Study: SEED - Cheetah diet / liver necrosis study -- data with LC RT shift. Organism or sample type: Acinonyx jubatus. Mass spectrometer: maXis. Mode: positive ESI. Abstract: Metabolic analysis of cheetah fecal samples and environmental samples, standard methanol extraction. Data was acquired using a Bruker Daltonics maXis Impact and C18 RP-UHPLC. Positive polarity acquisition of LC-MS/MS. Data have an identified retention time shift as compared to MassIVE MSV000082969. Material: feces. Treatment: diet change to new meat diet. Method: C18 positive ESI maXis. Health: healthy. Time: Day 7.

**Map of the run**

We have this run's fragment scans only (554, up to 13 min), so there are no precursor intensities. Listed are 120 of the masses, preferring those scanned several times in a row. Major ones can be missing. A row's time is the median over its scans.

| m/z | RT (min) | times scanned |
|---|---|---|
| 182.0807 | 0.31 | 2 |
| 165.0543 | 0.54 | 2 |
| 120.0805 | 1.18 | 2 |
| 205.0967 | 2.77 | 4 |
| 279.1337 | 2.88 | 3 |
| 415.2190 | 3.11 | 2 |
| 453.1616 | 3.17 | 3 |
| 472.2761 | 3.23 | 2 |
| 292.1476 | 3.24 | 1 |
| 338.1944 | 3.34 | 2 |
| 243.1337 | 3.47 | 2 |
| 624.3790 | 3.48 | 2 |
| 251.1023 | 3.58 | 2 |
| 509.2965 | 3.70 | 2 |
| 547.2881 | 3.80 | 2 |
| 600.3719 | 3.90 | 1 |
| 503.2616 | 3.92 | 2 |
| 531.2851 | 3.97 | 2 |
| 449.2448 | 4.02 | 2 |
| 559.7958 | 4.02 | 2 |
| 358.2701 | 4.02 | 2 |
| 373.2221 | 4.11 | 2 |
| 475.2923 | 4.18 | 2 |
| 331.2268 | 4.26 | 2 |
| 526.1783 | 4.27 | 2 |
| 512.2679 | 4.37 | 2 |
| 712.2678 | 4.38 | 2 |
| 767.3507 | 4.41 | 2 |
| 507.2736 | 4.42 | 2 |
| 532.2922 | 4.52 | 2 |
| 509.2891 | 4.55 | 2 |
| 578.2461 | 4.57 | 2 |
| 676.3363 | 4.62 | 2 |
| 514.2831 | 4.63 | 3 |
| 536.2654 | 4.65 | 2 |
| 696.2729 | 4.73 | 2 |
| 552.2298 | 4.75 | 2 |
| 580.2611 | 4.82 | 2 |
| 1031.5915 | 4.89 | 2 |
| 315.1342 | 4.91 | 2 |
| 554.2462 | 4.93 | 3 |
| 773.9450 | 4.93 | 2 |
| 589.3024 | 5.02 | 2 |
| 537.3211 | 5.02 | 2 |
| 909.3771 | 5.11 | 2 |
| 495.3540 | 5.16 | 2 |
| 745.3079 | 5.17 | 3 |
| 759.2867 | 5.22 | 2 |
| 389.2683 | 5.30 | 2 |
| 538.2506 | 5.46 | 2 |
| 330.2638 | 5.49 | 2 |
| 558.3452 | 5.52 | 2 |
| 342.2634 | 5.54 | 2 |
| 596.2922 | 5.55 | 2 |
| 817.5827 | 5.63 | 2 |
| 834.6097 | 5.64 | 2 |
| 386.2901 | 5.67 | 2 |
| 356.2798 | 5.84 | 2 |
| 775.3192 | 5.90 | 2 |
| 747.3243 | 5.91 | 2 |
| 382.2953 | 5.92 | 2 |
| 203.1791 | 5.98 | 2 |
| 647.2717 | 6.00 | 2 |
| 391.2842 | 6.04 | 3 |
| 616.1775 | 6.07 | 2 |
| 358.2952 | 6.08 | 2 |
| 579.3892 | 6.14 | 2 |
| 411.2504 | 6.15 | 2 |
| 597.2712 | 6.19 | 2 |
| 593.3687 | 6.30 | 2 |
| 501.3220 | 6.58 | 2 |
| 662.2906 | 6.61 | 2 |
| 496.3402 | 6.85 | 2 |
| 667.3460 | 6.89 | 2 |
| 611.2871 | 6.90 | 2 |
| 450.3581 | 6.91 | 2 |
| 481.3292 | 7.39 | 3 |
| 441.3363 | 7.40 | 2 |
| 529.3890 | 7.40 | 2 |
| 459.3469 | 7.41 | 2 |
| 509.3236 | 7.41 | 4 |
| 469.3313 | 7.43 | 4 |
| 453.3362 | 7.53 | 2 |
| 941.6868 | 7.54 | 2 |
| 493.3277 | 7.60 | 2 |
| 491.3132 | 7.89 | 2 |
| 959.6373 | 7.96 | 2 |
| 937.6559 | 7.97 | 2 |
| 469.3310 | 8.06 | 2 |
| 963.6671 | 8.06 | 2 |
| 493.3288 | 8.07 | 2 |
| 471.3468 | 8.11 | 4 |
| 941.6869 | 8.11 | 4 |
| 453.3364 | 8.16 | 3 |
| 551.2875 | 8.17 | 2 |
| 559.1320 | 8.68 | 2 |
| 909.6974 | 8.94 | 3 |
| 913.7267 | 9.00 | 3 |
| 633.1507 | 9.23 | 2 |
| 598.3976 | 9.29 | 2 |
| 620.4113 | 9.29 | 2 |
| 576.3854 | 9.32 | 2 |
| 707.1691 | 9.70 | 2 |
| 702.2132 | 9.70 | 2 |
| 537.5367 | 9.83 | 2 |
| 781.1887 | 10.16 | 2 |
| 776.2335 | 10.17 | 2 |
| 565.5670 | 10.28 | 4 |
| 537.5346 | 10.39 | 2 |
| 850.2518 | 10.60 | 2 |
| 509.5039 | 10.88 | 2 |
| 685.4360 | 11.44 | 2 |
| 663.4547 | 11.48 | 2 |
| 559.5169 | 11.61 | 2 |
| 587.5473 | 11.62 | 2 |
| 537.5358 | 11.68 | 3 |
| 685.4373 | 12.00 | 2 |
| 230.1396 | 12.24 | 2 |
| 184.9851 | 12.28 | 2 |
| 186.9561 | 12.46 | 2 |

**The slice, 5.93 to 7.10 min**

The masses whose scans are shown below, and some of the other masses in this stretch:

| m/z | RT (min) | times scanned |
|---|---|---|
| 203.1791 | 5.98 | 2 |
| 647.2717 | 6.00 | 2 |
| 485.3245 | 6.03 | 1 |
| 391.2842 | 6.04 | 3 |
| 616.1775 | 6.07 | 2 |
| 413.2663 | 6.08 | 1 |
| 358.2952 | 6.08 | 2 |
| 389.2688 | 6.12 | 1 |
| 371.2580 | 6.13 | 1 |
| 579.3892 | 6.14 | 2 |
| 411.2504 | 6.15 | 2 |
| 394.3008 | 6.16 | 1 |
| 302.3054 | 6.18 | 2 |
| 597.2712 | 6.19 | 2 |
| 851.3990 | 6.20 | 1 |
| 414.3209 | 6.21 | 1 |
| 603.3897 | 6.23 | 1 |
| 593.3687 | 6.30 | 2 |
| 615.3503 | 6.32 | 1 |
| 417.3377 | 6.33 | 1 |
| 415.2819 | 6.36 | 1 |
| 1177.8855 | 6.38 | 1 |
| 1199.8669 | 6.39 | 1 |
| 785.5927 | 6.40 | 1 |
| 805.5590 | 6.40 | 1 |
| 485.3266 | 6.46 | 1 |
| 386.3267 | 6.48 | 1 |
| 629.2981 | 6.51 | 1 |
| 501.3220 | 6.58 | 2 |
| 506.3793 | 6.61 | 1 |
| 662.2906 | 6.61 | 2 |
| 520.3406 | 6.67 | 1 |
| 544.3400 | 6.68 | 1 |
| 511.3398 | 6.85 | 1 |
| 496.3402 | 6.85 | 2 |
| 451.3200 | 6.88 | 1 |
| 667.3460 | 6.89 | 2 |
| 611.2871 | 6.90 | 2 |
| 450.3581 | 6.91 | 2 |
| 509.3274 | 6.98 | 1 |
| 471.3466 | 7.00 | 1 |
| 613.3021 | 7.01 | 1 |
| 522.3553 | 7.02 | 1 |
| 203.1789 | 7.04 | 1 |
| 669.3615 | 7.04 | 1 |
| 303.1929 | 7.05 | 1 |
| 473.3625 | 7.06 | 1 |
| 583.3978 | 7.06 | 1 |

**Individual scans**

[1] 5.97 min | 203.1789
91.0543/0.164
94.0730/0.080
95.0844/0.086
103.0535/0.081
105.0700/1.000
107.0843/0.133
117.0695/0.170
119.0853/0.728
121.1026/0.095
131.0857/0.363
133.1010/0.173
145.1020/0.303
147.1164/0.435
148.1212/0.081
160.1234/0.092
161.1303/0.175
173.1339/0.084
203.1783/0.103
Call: Ion formula C15H23+; adduct and structure open. Confidence 1.00.
Peaks:
  203.1783 = precursor
  147.1164 = C11H15+ (C4H8 lost)
  133.1010 = C10H13+ (C5H10 lost)
  131.0857 = C10H11+ (C5H12 lost)
  119.0853 = C9H11+ (C6H12 lost)
  117.0695 = C9H9+ (C6H14 lost)
  105.0700 = C8H9+ (C7H14 lost)
  103.0535 = C8H7+
  95.0844 = C7H11+
  91.0543 = C7H7+

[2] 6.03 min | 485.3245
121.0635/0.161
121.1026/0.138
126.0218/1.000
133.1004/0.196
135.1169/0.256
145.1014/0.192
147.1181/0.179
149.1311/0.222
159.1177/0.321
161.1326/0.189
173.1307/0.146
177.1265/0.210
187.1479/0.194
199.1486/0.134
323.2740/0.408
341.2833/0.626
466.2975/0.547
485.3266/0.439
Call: By mass alone: 161.1326 C12H17+, 145.1014 C11H13+, 135.1169 C10H15+, 133.1004 C10H13+.

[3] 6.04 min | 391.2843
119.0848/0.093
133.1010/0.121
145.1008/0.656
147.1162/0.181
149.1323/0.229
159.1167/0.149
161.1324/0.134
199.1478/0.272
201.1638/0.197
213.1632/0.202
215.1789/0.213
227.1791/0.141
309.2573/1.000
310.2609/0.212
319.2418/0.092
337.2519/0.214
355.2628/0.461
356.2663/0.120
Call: C24H38O4, seen as [M+H]+. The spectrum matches 12-Ketolithocholic acid, CC(CCC(=O)O)C1CCC2C3CCC4CC(O)CCC4(C)C3CC(=O)C12C (MSI level 2).
Peaks:
  355.2628 = C24H35O2+ (2 H2O lost)
  337.2519 = C24H33O+ (3 H2O lost)
  319.2418 = C24H31+
  309.2573 = C23H33+
  227.1791 = C17H23+
  215.1789 = C16H23+
  213.1632 = C16H21+
  201.1638 = C15H21+
  199.1478 = C15H19+
  161.1324 = C12H17+
  159.1167 = C12H15+
  149.1323 = C11H17+
  147.1162 = C11H15+
  145.1008 = C11H13+
  133.1010 = C10H13+
  119.0848 = C9H11+

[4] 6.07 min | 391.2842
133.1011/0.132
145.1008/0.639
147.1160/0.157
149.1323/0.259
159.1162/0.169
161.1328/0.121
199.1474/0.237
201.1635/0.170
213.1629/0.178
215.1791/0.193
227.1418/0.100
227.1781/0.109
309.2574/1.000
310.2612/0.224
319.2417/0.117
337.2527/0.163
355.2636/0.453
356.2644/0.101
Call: 12-Ketolithocholic acid, C24H38O4, [M+H]+, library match (level 2). SMILES C1(C(C)CCC(=O)O)CCC2C3CCC4CC(O)CCC4(C)C3CC(=O)C12C No standard was run, so an isomer is possible.
Peaks:
  355.2636 = C24H35O2+ (2 H2O lost)
  337.2527 = C24H33O+ (3 H2O lost)
  319.2417 = C24H31+
  309.2574 = C23H33+
  227.1781 = C17H23+
  215.1791 = C16H23+
  213.1629 = C16H21+
  201.1635 = C15H21+
  199.1474 = C15H19+
  161.1328 = C12H17+
  159.1162 = C12H15+
  149.1323 = C11H17+
  147.1160 = C11H15+
  145.1008 = C11H13+
  133.1011 = C10H13+

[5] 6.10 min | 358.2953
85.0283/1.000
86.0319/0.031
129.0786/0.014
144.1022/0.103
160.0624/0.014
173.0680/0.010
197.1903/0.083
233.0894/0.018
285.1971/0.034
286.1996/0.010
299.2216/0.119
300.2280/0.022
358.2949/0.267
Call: [M+H]+ of CAR 13:0, C20H39NO4 (rule-based lipid annotation). The spectrum gives chain length, not branching or attachment site.
Peaks:
  358.2949 = precursor
  299.2216 = C17H31O4+ (C3H9N lost)
  197.1903 = C13H25O+
  144.1022 = C7H14NO2+
  85.0283 = C4H5O2+

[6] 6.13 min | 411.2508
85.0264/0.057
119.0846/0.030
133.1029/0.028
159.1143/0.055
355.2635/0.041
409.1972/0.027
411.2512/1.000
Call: Likely formula C24H36O4 ([M+Na]+, ion C24H36NaO4+). Confidence 0.86.
Chance of each structure for C24H36O4 [M+Na]+:
  Bolandiol dipropionate, CCC(=O)OC1C=C2CCC3C(CCC4(C)C(OC(=O)CC)CCC34)C2CC1: 0.46
  CCC=CCC=CCC=CCC=CCC=CCCCCOC(=O)CCC(=O)O: 0.04
  C=C1CC23CC1CCC2C1(C)CCCC(C)(COC(C)=O)C1CC3OC(C)=O: 0.03
  none of these: 0.47
Peaks:
  411.2512 = precursor
  119.0846 = C9H11+
  85.0264 = C2H6NaO2+

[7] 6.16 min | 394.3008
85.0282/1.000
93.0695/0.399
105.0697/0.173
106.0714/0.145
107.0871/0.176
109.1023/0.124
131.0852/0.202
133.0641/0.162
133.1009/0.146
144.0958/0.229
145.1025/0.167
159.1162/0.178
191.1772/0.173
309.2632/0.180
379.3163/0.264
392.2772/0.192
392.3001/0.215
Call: By mass alone: 159.1162 C12H15+, 133.1009 C10H13+, 131.0852 C10H11+, 105.0697 C8H9+, 93.0695 C7H9+, 85.0282 C4H5O2+.

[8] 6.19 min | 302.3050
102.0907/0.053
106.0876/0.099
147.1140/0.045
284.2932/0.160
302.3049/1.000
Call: Ion formula C18H40NO2+; adduct and structure open. Confidence 1.00.
Peaks:
  302.3049 = precursor
  284.2932 = C18H38NO+ (H2O lost)

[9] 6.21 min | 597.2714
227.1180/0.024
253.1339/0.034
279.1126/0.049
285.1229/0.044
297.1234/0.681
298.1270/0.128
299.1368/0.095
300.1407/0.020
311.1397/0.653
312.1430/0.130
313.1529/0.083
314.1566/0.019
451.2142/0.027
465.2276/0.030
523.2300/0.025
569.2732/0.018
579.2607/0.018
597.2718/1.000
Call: Likely formula C34H36N4O6 ([M+H]+, ion C34H37N4O6+).

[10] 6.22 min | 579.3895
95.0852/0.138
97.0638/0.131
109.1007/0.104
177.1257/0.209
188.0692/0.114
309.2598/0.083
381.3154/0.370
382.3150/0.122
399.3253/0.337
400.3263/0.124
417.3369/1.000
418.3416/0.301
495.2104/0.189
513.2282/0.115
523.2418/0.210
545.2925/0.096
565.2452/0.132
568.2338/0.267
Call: Ion formula C33H55O8+; adduct and structure open. Confidence 0.95.
Peaks:
  417.3369 = C27H45O3+
  399.3253 = C27H43O2+
  381.3154 = C27H41O+
  109.1007 = C8H13+
  97.0638 = C6H9O+
  95.0852 = C7H11+

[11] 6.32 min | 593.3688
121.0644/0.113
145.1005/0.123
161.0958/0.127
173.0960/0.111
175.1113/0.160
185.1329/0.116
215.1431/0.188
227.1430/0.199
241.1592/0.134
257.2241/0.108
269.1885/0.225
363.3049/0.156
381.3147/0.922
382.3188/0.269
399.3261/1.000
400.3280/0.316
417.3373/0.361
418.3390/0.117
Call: Likely formula C33H52O9 ([M+H]+, ion C33H53O9+). Confidence 0.75.
Peaks:
  399.3261 = C27H43O2+
  381.3147 = C27H41O+
  363.3049 = C27H39+
  269.1885 = C19H25O+
  227.1430 = C16H19O+
  215.1431 = C15H19O+
  185.1329 = C14H17+
  175.1113 = C12H15O+
  173.0960 = C12H13O+
  161.0958 = C11H13O+
  145.1005 = C11H13+
  121.0644 = C8H9O+

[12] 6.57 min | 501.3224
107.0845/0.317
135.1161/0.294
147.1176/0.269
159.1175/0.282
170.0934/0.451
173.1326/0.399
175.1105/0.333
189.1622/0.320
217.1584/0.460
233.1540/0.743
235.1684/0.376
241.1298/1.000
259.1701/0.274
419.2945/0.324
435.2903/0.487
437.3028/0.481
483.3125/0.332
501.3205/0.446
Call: By mass alone: 173.1326 C13H17+, 135.1161 C10H15+.

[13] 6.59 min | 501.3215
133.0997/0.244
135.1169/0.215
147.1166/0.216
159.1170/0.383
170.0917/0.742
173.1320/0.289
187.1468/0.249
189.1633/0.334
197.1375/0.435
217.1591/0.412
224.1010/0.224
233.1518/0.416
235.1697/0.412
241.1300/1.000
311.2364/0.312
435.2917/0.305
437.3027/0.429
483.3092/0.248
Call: Neutral losses: H2O to 483.3092. By mass alone: 173.1320 C13H17+, 170.0917 C7H12N3O2+, 159.1170 C12H15+, 147.1166 C11H15+, 135.1169 C10H15+.

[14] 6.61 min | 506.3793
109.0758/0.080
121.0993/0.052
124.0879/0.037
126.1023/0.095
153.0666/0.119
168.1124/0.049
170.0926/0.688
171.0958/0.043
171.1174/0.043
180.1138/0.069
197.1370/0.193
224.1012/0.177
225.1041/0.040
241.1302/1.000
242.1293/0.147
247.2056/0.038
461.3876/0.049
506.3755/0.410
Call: By mass alone: 126.1023 C6H12N3+, 109.0758 C6H9N2+.

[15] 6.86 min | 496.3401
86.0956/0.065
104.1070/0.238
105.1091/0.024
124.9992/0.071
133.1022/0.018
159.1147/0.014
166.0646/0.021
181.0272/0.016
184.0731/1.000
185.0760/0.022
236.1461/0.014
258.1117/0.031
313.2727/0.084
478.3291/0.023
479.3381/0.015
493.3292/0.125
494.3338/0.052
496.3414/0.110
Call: LPC 16:0, C24H50NO7P, [M+H]+; lysophosphatidylcholine by its class-specific fragments.
Peaks:
  496.3414 = precursor
  313.2727 = C19H37O3+
  184.0731 = C5H15NO4P+
  124.9992 = C2H6O4P+
  104.1070 = C5H14NO+
  86.0956 = C5H12N+

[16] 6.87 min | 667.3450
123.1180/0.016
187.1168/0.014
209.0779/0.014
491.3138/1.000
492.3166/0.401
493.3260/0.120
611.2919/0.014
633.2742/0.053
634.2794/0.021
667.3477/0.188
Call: Neutral losses: C6H8O6 to 491.3138.

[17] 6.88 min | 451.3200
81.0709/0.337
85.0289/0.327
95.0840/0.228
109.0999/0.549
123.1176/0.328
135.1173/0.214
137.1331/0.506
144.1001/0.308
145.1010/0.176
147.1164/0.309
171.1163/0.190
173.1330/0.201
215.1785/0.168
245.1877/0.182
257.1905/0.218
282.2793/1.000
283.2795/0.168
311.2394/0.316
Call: Ion formula probably C30H43O3+.

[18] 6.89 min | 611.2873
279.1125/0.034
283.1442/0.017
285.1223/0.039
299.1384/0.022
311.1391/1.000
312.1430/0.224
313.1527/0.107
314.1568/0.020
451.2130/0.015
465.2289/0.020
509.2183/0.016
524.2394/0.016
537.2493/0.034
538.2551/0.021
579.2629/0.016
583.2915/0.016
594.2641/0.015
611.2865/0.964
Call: Likely formula C35H38N4O6 ([M+H]+, ion C35H39N4O6+). Confidence 0.91.
Peaks:
  611.2865 = precursor
  311.1391 = C18H19N2O3+

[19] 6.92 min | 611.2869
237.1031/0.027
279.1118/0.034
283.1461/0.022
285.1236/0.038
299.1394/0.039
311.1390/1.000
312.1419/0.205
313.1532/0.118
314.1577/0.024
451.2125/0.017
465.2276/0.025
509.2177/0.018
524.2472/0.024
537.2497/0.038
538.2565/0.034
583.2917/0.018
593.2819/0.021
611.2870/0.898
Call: Likely formula C35H38N4O6 ([M+H]+, ion C35H39N4O6+). Confidence 0.98. Class: Tetrapyrroles and derivatives.
Peaks:
  611.2870 = precursor
  313.1532 = C18H21N2O3+
  311.1390 = C18H19N2O3+

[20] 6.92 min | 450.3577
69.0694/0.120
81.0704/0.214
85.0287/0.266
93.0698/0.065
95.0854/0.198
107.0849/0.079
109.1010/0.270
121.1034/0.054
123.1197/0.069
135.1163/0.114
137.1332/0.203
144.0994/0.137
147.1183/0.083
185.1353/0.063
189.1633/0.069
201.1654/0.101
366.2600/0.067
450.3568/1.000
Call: Ion formula C27H48NO4+; adduct and structure open. Confidence 1.00.
Peaks:
  450.3568 = precursor
  189.1633 = C14H21+
  135.1163 = C10H15+
  109.1010 = C8H13+
  107.0849 = C8H11+
  95.0854 = C7H11+
  93.0698 = C7H9+
  85.0287 = C4H5O2+
  81.0704 = C6H9+
  69.0694 = C5H9+

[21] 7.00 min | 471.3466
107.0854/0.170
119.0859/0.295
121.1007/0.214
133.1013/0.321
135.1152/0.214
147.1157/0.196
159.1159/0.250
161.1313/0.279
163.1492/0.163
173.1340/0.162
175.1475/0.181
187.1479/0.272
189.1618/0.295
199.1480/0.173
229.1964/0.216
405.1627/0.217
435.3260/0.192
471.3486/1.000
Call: Ion formula C30H47O4+; adduct and structure open. Confidence 1.00. Class: Prenol lipids.
Peaks:
  471.3486 = precursor
  435.3260 = C30H43O2+ (2 H2O lost)
  199.1480 = C15H19+
  187.1479 = C14H19+
  175.1475 = C13H19+
  161.1313 = C12H17+
  159.1159 = C12H15+
  147.1157 = C11H15+
  133.1013 = C10H13+
  121.1007 = C9H13+
  119.0859 = C9H11+
  107.0854 = C8H11+

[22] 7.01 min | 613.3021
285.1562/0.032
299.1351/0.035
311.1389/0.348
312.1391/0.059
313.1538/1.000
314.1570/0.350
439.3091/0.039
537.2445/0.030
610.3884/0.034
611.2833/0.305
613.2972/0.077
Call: Likely formula C35H40N4O6 ([M+H]+, ion C35H41N4O6+). Confidence 0.96. Class: Tetrapyrroles and derivatives.
Chance of each structure for C35H40N4O6 [M+H]+:
  C=CC1=C(C)C(=Cc2[nH]c(Cc3[nH]c(C=C4NC(=O)C(C)=C4C=C)c(C)c3CCC(=O)OC)c(CCC(=O)OC)c2C)NC1=O: 0.35
  C=CC1=C(C)C(=O)NC1=Cc1[nH]c(Cc2[nH]c(C=C3NC(=O)C(C)=C3C=C)c(C)c2CCC(=O)OC)c(CCC(=O)OC)c1C: 0.16
  C=CC1=C(C)C(=Cc2[nH]c(Cc3[nH]c(C=C4NC(=O)C(C=C)=C4C)c(C)c3CCC(=O)OC)c(CCC(=O)OC)c2C)NC1=O: 0.08
  C=CC1=C(C)C(=O)NC1=Cc1[nH]c(Cc2[nH]c(C=C3NC(=O)C(C)=C3C=C)c(C)c2CC(C)C(=O)O)c(CC(C)C(=O)O)c1C: 0.07
  C=CC1=C(C)C(=Cc2[nH]c(Cc3[nH]c(C=C4NC(=O)C(C=C)=C4C)c(C)c3C(C)CC(=O)O)c(C(C)CC(=O)O)c2C)NC1=O: 0.05
  none of these: 0.29
Peaks:
  613.2972 = precursor
  313.1538 = C18H21N2O3+
  311.1389 = C18H19N2O3+

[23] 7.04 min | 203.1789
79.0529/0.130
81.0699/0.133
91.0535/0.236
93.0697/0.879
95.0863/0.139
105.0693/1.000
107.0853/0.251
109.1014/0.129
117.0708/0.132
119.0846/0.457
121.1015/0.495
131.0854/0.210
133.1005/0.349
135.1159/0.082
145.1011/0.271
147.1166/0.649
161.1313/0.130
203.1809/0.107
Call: Ion formula C15H23+; adduct and structure open. Confidence 1.00.
Peaks:
  203.1809 = precursor
  161.1313 = C12H17+ (C3H6 lost)
  147.1166 = C11H15+ (C4H8 lost)
  145.1011 = C11H13+ (C4H10 lost)
  135.1159 = C10H15+ (C5H8 lost)
  133.1005 = C10H13+ (C5H10 lost)
  131.0854 = C10H11+ (C5H12 lost)
  121.1015 = C9H13+ (C6H10 lost)
  119.0846 = C9H11+ (C6H12 lost)
  109.1014 = C8H13+ (C7H10 lost)
  107.0853 = C8H11+ (C7H12 lost)
  105.0693 = C8H9+ (C7H14 lost)
  95.0863 = C7H11+
  93.0697 = C7H9+
  91.0535 = C7H7+
  81.0699 = C6H9+

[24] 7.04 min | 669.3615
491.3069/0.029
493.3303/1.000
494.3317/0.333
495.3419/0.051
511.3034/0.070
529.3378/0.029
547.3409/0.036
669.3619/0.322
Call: Ion formula probably C36H54NaO10+. Confidence 0.59.
Peaks:
  669.3619 = precursor
  495.3419 = C30H48NaO4+
  493.3303 = C32H45O4+

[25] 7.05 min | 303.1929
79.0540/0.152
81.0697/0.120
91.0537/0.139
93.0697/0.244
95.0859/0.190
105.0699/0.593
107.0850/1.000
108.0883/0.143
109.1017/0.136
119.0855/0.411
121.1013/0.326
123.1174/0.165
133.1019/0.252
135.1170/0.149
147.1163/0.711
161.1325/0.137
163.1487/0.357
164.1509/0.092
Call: Ion formula probably C17H28NaO3+. Confidence 0.69.
Peaks:
  163.1487 = C12H19+
  161.1325 = C12H17+
  147.1163 = C11H15+
  135.1170 = C10H15+
  133.1019 = C10H13+
  123.1174 = C9H15+
  121.1013 = C9H13+
  119.0855 = C9H11+
  109.1017 = C8H13+
  107.0850 = C8H11+
  105.0699 = C8H9+
  95.0859 = C7H11+
  93.0697 = C7H9+
  91.0537 = C7H7+
  81.0697 = C6H9+
  79.0540 = C6H7+

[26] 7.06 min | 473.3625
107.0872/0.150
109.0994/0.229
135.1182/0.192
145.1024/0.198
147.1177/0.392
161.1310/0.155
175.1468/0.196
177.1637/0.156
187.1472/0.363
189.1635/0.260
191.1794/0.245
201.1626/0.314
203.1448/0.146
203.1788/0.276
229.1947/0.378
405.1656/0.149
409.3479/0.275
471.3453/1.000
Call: Ion formula C30H49O4+; adduct and structure open.

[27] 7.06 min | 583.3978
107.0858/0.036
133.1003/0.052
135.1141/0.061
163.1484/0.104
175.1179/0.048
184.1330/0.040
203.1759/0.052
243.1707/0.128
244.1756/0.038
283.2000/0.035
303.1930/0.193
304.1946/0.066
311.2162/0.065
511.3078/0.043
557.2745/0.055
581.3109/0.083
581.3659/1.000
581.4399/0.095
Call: Ion formula probably C34H56NaO6+. A better scan would help confirm this. Some main peaks are unassigned, so the spectrum may be mixed.

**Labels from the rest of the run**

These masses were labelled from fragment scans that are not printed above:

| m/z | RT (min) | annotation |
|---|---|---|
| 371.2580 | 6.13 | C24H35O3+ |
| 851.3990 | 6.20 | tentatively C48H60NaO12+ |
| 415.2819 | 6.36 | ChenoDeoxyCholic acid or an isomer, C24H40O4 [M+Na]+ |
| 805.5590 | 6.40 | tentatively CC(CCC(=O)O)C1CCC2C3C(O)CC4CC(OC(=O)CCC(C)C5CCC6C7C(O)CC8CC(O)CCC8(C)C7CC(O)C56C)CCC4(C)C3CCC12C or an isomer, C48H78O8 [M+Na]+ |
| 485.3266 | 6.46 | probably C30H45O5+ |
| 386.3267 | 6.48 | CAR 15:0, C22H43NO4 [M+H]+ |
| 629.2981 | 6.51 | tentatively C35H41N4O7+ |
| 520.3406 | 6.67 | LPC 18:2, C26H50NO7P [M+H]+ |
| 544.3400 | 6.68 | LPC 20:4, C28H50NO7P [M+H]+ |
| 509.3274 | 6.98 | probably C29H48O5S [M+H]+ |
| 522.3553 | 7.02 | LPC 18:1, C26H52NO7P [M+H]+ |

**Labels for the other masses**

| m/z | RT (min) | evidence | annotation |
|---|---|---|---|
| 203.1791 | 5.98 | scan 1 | C15H23+ |
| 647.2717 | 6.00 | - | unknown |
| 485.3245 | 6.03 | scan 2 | unknown |
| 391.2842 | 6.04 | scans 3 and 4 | putatively 12-Ketolithocholic acid, C24H38O4 [M+H]+ |
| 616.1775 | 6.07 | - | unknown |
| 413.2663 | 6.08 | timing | probably [M+Na]+ of the molecule that gives 391.2842 (putatively 12-Ketolithocholic acid) |
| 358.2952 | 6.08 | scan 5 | CAR 13:0, C20H39NO4 [M+H]+ |
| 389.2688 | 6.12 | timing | probably [M+H]+ of the molecule that gives 411.2504 (C24H36O4) |
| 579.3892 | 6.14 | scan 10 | C33H55O8+ |
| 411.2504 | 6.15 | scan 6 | probably C24H36O4 [M+Na]+ |
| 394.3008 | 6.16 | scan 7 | unknown |
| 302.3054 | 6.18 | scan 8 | C18H40NO2+ |
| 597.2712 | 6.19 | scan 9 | probably C34H36N4O6 [M+H]+ |
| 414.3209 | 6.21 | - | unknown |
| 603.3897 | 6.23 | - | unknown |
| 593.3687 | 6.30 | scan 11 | probably C33H52O9 [M+H]+ |
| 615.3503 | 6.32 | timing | probably [M+Na]+ of the molecule that gives 593.3687 (C33H52O9) |
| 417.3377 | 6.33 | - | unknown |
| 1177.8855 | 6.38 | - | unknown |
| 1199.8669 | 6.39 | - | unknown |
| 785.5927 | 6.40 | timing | probably [2M+H]+ of the molecule that gives 415.2819 (ChenoDeoxyCholic acid or an isomer) |
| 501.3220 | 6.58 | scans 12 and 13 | unknown |
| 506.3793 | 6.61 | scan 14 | unknown |
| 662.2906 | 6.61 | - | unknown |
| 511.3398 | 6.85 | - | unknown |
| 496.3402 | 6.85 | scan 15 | LPC 16:0, C24H50NO7P [M+H]+ |
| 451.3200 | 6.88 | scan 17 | tentatively C30H43O3+ |
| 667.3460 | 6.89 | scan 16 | unknown |
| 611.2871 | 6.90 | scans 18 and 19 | probably C35H38N4O6 [M+H]+ |
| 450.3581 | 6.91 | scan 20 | C27H48NO4+ |
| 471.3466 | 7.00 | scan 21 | C30H47O4+ |
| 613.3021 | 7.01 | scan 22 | probably C35H40N4O6 [M+H]+ |
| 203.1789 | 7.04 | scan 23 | C15H23+ |
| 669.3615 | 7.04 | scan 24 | tentatively C36H54NaO10+ |
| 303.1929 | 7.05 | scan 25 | tentatively C17H28NaO3+ |
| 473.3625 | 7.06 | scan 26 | probably C30H49O4+ |
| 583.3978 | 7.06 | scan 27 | tentatively C34H56NaO6+ (the spectrum may be mixed) |

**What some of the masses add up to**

- At 6.04 min, 2 masses probably come from one molecule, putatively 12-Ketolithocholic acid (C24H38O4): 391.2842 [M+H]+ and 413.2663 [M+Na]+.
- At 6.15 min, 2 masses probably come from one molecule, C24H36O4: 411.2504 [M+Na]+ and 389.2688 [M+H]+.
- At 6.30 min, 2 masses probably come from one molecule, C33H52O9: 593.3687 [M+H]+ and 615.3503 [M+Na]+.
- At 6.36 min, 2 masses probably come from one molecule, ChenoDeoxyCholic acid or an isomer (C24H40O4): 415.2819 [M+Na]+ and 785.5927 [2M+H]+.